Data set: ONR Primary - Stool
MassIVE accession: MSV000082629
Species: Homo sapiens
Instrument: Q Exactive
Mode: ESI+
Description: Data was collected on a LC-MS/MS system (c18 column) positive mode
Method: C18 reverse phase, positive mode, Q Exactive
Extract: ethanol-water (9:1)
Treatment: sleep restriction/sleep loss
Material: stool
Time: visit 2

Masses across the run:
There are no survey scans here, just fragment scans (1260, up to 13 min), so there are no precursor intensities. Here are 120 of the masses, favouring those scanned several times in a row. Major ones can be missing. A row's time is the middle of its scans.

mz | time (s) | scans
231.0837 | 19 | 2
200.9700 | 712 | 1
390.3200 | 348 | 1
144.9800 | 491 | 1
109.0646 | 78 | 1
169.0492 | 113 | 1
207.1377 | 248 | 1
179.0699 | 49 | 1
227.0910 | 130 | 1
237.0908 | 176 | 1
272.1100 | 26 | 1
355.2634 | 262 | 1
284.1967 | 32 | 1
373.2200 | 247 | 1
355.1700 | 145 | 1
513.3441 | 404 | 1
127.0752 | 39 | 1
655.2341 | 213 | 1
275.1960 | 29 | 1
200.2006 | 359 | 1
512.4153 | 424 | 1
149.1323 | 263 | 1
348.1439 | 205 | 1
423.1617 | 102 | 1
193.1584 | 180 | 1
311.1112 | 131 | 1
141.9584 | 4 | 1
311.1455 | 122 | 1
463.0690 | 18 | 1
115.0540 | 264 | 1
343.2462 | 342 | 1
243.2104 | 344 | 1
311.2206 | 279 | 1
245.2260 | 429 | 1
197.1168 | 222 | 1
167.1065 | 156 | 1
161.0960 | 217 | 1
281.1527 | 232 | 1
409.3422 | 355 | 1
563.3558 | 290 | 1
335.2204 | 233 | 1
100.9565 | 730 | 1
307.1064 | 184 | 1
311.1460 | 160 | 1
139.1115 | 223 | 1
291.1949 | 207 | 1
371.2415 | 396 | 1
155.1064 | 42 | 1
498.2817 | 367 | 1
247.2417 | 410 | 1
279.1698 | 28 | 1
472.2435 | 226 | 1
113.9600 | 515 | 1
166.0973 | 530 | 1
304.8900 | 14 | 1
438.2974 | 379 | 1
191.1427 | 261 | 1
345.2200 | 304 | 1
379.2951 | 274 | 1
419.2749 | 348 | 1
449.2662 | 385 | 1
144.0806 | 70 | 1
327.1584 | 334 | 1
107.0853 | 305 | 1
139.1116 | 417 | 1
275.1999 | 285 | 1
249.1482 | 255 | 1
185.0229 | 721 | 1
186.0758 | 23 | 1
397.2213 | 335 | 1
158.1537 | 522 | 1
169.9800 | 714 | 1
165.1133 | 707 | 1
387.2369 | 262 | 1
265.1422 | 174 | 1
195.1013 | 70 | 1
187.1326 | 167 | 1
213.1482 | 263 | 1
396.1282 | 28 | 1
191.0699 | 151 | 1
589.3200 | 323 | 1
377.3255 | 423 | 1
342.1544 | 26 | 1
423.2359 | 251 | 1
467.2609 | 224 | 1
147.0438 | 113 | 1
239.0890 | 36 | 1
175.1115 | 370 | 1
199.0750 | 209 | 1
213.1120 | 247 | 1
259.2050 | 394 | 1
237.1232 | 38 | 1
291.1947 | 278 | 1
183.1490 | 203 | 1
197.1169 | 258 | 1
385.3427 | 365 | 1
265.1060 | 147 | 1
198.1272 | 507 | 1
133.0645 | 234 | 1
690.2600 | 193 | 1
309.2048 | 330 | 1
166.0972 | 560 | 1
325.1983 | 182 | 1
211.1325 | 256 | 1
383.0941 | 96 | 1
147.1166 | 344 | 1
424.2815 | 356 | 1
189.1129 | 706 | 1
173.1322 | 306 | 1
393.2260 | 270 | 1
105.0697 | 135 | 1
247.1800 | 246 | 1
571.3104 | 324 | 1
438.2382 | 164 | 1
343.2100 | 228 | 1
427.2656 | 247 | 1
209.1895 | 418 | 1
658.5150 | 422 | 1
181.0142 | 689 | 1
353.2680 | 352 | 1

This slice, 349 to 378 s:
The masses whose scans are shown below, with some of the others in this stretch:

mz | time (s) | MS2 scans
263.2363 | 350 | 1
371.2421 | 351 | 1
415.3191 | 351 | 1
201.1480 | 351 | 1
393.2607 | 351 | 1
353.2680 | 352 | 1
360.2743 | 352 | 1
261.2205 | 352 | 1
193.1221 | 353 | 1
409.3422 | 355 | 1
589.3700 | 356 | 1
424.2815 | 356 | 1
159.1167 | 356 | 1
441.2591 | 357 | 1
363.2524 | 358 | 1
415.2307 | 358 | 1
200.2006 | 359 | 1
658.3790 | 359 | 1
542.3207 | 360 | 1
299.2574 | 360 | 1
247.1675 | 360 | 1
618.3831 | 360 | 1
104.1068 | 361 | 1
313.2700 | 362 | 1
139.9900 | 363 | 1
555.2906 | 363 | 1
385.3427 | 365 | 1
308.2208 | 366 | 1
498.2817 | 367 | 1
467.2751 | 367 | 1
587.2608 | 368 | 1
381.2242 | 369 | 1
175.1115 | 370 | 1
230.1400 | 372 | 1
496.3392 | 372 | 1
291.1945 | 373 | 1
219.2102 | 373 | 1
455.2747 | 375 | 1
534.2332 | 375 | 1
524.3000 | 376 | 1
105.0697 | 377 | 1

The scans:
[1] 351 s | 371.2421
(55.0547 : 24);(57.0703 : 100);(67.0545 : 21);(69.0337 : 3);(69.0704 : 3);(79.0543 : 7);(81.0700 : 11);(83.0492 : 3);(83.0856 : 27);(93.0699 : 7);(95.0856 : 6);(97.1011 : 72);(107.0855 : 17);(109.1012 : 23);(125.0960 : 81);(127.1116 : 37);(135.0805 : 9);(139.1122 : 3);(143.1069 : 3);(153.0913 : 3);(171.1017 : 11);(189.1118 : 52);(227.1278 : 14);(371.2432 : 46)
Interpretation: Tentative composition C20H35O6+.
Fragment ions: 371.2432 precursor | 227.1278 C12H19O4+ | 189.1118 C9H17O4+ | 171.1017 C9H15O3+ | 135.0805 C9H11O+ | 127.1116 C8H15O+ | 125.0960 C8H13O+ | 109.1012 C8H13+ | 107.0855 C8H11+ | 97.1011 C7H13+ | 95.0856 C7H11+ | 93.0699 C7H9+ | 83.0856 C6H11+ | 81.0700 C6H9+ | 79.0543 C6H7+ | 67.0545 C5H7+ | 57.0703 C4H9+ | 55.0547 C4H7+

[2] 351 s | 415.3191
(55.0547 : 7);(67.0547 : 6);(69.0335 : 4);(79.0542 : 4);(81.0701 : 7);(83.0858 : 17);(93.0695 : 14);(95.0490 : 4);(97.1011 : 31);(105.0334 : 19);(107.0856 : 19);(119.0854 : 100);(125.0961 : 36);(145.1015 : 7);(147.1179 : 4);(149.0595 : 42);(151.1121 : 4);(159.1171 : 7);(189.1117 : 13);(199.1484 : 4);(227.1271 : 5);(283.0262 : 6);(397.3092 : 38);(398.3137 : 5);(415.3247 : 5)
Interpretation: Tentative composition C27H43O3+.
Fragment ions: 415.3247 precursor | 397.3092 C27H41O2+ (H2O lost) | 199.1484 C15H19+ | 159.1171 C12H15+ | 149.0595 C9H9O2+ | 145.1015 C11H13+ | 125.0961 C8H13O+ | 119.0854 C9H11+ | 107.0856 C8H11+ | 105.0334 C7H5O+ | 97.1011 C7H13+ | 95.0490 C6H7O+ | 93.0695 C7H9+ | 83.0858 C6H11+ | 81.0701 C6H9+ | 79.0542 C6H7+ | 69.0335 C4H5O+ | 67.0547 C5H7+ | 55.0547 C4H7+

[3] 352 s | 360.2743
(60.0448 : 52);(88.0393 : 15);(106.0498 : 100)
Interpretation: C19H38NO5+; most likely C19H37NO5 as [M+H]+. No structure assigned.
Fragment ions: 106.0498 C3H8NO3+ | 88.0393 C3H6NO2+ | 60.0448 C2H6NO+
Chance of each structure for C19H37NO5 [M+H]+: O=C(CCCCCCCCCCCCCCCO)NC(CO)C(=O)O (in silico), p=0.10 | 3-hydroxyhexadecanoyl serine, CCCCCCCCCCCCCC(O)CC(=O)NC(CO)C(=O)O (in silico), p=0.04 | none of these, p=0.86

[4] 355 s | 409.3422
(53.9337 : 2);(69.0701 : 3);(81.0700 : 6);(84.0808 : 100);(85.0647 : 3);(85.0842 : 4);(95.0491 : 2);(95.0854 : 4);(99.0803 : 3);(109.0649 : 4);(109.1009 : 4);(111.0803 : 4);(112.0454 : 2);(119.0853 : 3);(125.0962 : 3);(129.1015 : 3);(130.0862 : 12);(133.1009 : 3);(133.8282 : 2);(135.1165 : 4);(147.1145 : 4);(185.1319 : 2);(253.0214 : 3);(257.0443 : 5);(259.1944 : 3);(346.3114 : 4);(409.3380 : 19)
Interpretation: C24H45N2O3+; most likely C24H44N2O3 as [M+H]+. No structure assigned.
Fragment ions: 409.3380 precursor | 346.3114 C23H40NO+ (CH5NO2 lost) | 135.1165 C10H15+ | 130.0862 C6H12NO2+ | 84.0808 C5H10N+ | 81.0700 C6H9+

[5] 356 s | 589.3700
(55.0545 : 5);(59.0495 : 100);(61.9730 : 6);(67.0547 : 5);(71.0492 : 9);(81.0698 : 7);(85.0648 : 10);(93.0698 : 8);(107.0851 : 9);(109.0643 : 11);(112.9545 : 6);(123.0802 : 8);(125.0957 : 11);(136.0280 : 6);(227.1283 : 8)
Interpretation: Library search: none. Candidate ion formulas, none certain: C32H54NaO8+, score 0.62; C29H58KO9+, score 0.15. Top candidate: [M+Na]+ of C32H54O8. If C32H54NaO8+: fragments: 227.1283 C12H19O4+, 125.0957 C8H13O+, 123.0802 C8H11O+, 109.0643 C7H9O+, 107.0851 C8H11+, 93.0698 C7H9+, 85.0648 C5H9O+, 81.0698 C6H9+, 71.0492 C4H7O+, 67.0547 C5H7+, 59.0495 C3H7O+, 55.0545 C4H7+.

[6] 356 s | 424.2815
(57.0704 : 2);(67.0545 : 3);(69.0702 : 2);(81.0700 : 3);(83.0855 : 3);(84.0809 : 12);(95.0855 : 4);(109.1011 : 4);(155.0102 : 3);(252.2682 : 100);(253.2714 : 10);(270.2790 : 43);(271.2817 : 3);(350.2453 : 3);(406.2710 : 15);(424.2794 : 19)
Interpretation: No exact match. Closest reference: LPE O-16:1 ([M+H]+ 438.2979), shifted by -14.0157 (-CH2). Ion C20H43NO6P+, neutral C20H42NO6P. Suggests one CH2 fewer (demethylated form or lower homolog). Treat the relationship as a lead only.
Fragment ions: 424.2794 precursor | 406.2710 C20H41NO5P+ (H2O lost) | 350.2453 C17H37NO4P+ (C3H6O2 lost) | 270.2790 C17H36NO+ | 252.2682 C17H34N+ | 155.0102 C3H8O5P+ | 95.0855 C7H11+ | 84.0809 C5H10N+ | 83.0855 C6H11+ | 81.0700 C6H9+ | 69.0702 C5H9+ | 67.0545 C5H7+

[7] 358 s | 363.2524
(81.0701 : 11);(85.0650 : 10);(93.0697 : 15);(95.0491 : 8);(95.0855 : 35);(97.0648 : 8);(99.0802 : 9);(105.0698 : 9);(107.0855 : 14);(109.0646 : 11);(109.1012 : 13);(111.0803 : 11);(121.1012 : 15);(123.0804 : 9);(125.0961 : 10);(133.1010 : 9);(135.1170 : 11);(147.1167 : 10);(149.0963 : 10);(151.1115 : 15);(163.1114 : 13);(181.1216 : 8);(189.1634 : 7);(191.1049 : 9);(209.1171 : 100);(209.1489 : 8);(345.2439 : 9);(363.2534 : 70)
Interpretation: The ion is C22H35O4+.
Fragment ions: 363.2534 precursor | 209.1171 C12H17O3+ | 189.1634 C14H21+ | 181.1216 C11H17O2+ | 163.1114 C11H15O+ | 151.1115 C10H15O+ | 149.0963 C10H13O+ | 147.1167 C11H15+ | 135.1170 C10H15+ | 133.1010 C10H13+ | 125.0961 C8H13O+ | 123.0804 C8H11O+ | 121.1012 C9H13+ | 111.0803 C7H11O+ | 109.1012 C8H13+ | 109.0646 C7H9O+ | 107.0855 C8H11+ | 105.0698 C8H9+ | 99.0802 C6H11O+ | 97.0648 C6H9O+ | 95.0855 C7H11+ | 95.0491 C6H7O+ | 93.0697 C7H9+ | 85.0650 C5H9O+ | 81.0701 C6H9+

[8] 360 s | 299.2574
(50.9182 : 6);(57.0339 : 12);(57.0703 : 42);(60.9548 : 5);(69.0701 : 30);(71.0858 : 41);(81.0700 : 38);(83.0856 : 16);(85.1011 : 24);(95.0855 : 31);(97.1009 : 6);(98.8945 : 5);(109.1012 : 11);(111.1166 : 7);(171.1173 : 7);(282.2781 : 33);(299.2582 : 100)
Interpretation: The ion is C18H35O3+.
Fragment ions: 299.2582 precursor | 111.1166 C8H15+ | 109.1012 C8H13+ | 97.1009 C7H13+ | 95.0855 C7H11+ | 85.1011 C6H13+ | 83.0856 C6H11+ | 81.0700 C6H9+ | 71.0858 C5H11+ | 69.0701 C5H9+ | 57.0703 C4H9+ | 57.0339 C3H5O+

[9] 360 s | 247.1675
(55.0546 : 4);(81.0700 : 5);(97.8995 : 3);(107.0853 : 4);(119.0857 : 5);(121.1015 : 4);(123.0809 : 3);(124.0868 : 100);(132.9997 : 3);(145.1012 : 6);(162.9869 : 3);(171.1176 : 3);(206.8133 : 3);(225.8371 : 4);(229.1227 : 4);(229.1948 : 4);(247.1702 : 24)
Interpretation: The ion at 124.0868 would be the monomer if this is a proton-bound dimer. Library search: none. Formula: undetermined. Fragments with one fitting formula: 145.1012 C11H13+, 124.0868 C6H10N3+, 81.0700 C6H9+.

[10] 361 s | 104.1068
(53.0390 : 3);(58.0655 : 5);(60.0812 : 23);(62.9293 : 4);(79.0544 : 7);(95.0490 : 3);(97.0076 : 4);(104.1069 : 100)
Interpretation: The ion is C5H14NO+. Class: Organonitrogen compounds. May be an in-source fragment.
Fragment ions: 104.1069 precursor | 60.0812 C3H10N+ (C2H4O lost) | 58.0655 C3H8N+ (C2H6O lost) | 53.0390 C4H5+

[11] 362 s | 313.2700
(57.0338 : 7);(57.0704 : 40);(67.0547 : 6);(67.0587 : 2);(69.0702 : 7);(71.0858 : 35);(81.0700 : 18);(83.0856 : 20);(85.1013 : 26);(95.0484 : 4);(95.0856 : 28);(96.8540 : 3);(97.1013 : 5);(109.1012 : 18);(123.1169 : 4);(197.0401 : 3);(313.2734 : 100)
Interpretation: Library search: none. Formula: undetermined. Fragments with one fitting formula: 109.1012 C8H13+, 97.1013 C7H13+, 95.0856 C7H11+, 85.1013 C6H13+, 83.0856 C6H11+, 81.0700 C6H9+, 71.0858 C5H11+, 69.0702 C5H9+, 67.0547 C5H7+, 57.0704 C4H9+, 57.0338 C3H5O+.

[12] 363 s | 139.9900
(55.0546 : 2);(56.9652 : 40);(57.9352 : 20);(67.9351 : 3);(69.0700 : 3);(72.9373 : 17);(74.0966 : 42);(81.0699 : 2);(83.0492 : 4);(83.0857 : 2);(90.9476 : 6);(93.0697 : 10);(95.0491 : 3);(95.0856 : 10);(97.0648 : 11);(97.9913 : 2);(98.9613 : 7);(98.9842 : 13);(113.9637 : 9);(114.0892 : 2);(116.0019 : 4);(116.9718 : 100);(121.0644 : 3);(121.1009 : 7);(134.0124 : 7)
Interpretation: Reads as inorganic or metal-containing ion.

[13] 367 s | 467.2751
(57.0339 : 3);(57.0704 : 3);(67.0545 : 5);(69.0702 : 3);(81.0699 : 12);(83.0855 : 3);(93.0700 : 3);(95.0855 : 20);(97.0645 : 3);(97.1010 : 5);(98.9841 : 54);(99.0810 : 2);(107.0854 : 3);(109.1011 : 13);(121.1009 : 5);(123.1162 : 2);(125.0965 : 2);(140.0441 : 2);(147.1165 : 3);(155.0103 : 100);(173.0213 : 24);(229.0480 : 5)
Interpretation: The ion is C22H44O8P+.
Fragment ions: 229.0480 C6H14O7P+ | 173.0213 C3H10O6P+ | 155.0103 C3H8O5P+ | 121.1009 C9H13+ | 109.1011 C8H13+ | 98.9841 H4O4P+ | 97.1010 C7H13+ | 95.0855 C7H11+ | 81.0699 C6H9+ | 67.0545 C5H7+

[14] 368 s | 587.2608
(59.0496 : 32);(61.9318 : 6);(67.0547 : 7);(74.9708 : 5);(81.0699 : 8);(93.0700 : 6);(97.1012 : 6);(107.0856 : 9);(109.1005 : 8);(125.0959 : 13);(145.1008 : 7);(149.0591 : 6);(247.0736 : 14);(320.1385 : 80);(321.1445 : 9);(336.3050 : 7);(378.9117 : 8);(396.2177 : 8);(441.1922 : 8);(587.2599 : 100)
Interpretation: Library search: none. Formula: undetermined. Fragments with one fitting formula: 145.1008 C11H13+, 125.0959 C8H13O+, 107.0856 C8H11+, 97.1012 C7H13+, 93.0700 C7H9+, 81.0699 C6H9+, 67.0547 C5H7+, 59.0496 C3H7O+.

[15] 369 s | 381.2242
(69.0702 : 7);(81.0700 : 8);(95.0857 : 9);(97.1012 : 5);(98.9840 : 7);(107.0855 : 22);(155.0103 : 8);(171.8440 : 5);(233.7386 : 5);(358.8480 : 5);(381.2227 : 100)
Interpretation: C19H34NaO6+; most likely C19H34O6 as [M+Na]+. No structure assigned. Class: Fatty Acyls. This ion alone may not settle the call.
Fragment ions: 381.2227 precursor | 107.0855 C8H11+ | 97.1012 C7H13+ | 95.0857 C7H11+ | 81.0700 C6H9+ | 69.0702 C5H9+

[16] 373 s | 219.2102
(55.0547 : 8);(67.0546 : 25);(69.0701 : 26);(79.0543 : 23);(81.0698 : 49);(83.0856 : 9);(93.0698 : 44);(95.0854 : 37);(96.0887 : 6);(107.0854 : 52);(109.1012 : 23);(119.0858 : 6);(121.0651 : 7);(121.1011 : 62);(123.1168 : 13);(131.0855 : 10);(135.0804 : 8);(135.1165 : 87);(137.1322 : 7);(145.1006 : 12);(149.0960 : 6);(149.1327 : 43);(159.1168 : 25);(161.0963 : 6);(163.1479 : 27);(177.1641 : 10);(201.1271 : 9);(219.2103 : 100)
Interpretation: The ion is C16H27+.
Fragment ions: 219.2103 precursor | 177.1641 C13H21+ (C3H6 lost) | 163.1479 C12H19+ (C4H8 lost) | 149.1327 C11H17+ (C5H10 lost) | 137.1322 C10H17+ (C6H10 lost) | 135.1165 C10H15+ (C6H12 lost) | 123.1168 C9H15+ (C7H12 lost) | 121.1011 C9H13+ (C7H14 lost) | 119.0858 C9H11+ | 109.1012 C8H13+ | 107.0854 C8H11+ | 95.0854 C7H11+ | 93.0698 C7H9+ | 83.0856 C6H11+ | 81.0698 C6H9+ | 79.0543 C6H7+ | 69.0701 C5H9+ | 67.0546 C5H7+ | 55.0547 C4H7+

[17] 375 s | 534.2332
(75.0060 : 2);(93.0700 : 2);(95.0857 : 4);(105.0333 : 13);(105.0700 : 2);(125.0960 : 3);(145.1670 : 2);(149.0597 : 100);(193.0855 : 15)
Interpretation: C27H36NO10+; most likely C27H32O10 as [M+NH4]+. No structure assigned.
Fragment ions: 193.0855 C11H13O3+ | 149.0597 C9H9O2+ | 105.0333 C7H5O+
Chance of each structure for C27H32O10 [M+NH4]+: O=C(CCCC(=O)OCCOCCOC(=O)c1ccccc1)OCCOCCOC(=O)c1ccccc1 (in silico), p=0.17 | CC(CC(=O)OCCOCCOC(=O)c1ccccc1)C(=O)OCCOCCOC(=O)c1ccccc1 (in silico), p=0.03 | none of these, p=0.80

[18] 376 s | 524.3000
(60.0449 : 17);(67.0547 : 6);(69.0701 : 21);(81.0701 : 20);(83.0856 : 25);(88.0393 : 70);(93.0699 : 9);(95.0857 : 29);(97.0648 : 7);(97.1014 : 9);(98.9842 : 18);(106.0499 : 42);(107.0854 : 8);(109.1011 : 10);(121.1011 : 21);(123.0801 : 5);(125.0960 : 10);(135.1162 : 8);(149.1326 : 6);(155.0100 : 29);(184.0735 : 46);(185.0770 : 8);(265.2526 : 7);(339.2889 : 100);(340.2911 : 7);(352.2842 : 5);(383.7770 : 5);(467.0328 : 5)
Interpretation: Likely the lipid LPS 18:1 (C24H46NO9P, [M+H]+).
Fragment ions: 352.2842 C21H38NO3+ | 339.2889 C21H39O3+ | 265.2526 C18H33O+ | 184.0735 C5H15NO4P+ | 155.0100 C3H8O5P+ | 149.1326 C11H17+ | 135.1162 C10H15+ | 125.0960 C8H13O+ | 123.0801 C8H11O+ | 121.1011 C9H13+ | 109.1011 C8H13+ | 107.0854 C8H11+ | 106.0499 C3H8NO3+ | 98.9842 H4O4P+ | 97.1014 C7H13+ | 97.0648 C6H9O+ | 95.0857 C7H11+ | 93.0699 C7H9+ | 88.0393 C3H6NO2+ | 83.0856 C6H11+ | 81.0701 C6H9+ | 69.0701 C5H9+ | 67.0547 C5H7+ | 60.0449 C2H6NO+

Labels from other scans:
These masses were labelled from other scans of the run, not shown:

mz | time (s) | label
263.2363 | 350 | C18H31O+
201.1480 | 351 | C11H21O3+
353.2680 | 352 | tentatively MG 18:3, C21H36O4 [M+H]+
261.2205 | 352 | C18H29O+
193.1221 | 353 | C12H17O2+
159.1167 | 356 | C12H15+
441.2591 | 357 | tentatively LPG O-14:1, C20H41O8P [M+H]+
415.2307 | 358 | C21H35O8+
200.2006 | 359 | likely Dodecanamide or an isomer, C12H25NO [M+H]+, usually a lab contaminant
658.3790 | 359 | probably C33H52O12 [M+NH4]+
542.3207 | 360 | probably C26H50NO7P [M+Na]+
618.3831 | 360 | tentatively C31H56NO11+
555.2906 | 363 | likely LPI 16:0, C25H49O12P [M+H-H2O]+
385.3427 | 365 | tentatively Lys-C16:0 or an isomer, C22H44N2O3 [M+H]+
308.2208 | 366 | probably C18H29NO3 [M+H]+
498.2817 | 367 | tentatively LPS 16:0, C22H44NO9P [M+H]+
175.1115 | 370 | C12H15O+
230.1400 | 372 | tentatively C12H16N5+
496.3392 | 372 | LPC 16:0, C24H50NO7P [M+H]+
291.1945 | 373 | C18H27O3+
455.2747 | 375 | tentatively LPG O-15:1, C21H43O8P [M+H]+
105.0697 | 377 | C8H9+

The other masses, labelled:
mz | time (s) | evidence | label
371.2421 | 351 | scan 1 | tentatively C20H35O6+
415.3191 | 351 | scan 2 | tentatively C27H43O3+
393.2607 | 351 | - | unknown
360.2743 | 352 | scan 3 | probably C19H37NO5 [M+H]+
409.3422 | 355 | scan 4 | probably C24H44N2O3 [M+H]+
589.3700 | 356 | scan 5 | unknown
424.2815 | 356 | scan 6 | probably C20H42NO6P [M+H]+
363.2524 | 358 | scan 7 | C22H35O4+
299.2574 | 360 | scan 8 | C18H35O3+
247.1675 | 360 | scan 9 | unknown
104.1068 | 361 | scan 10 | C5H14NO+
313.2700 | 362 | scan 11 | unknown
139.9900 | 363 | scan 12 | probably an inorganic or metal-containing ion
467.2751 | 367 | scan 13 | C22H44O8P+
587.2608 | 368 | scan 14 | unknown
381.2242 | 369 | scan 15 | probably C19H34O6 [M+Na]+
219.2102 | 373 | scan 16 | C16H27+
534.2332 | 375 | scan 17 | probably C27H32O10 [M+NH4]+
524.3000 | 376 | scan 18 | likely LPS 18:1, C24H46NO9P [M+H]+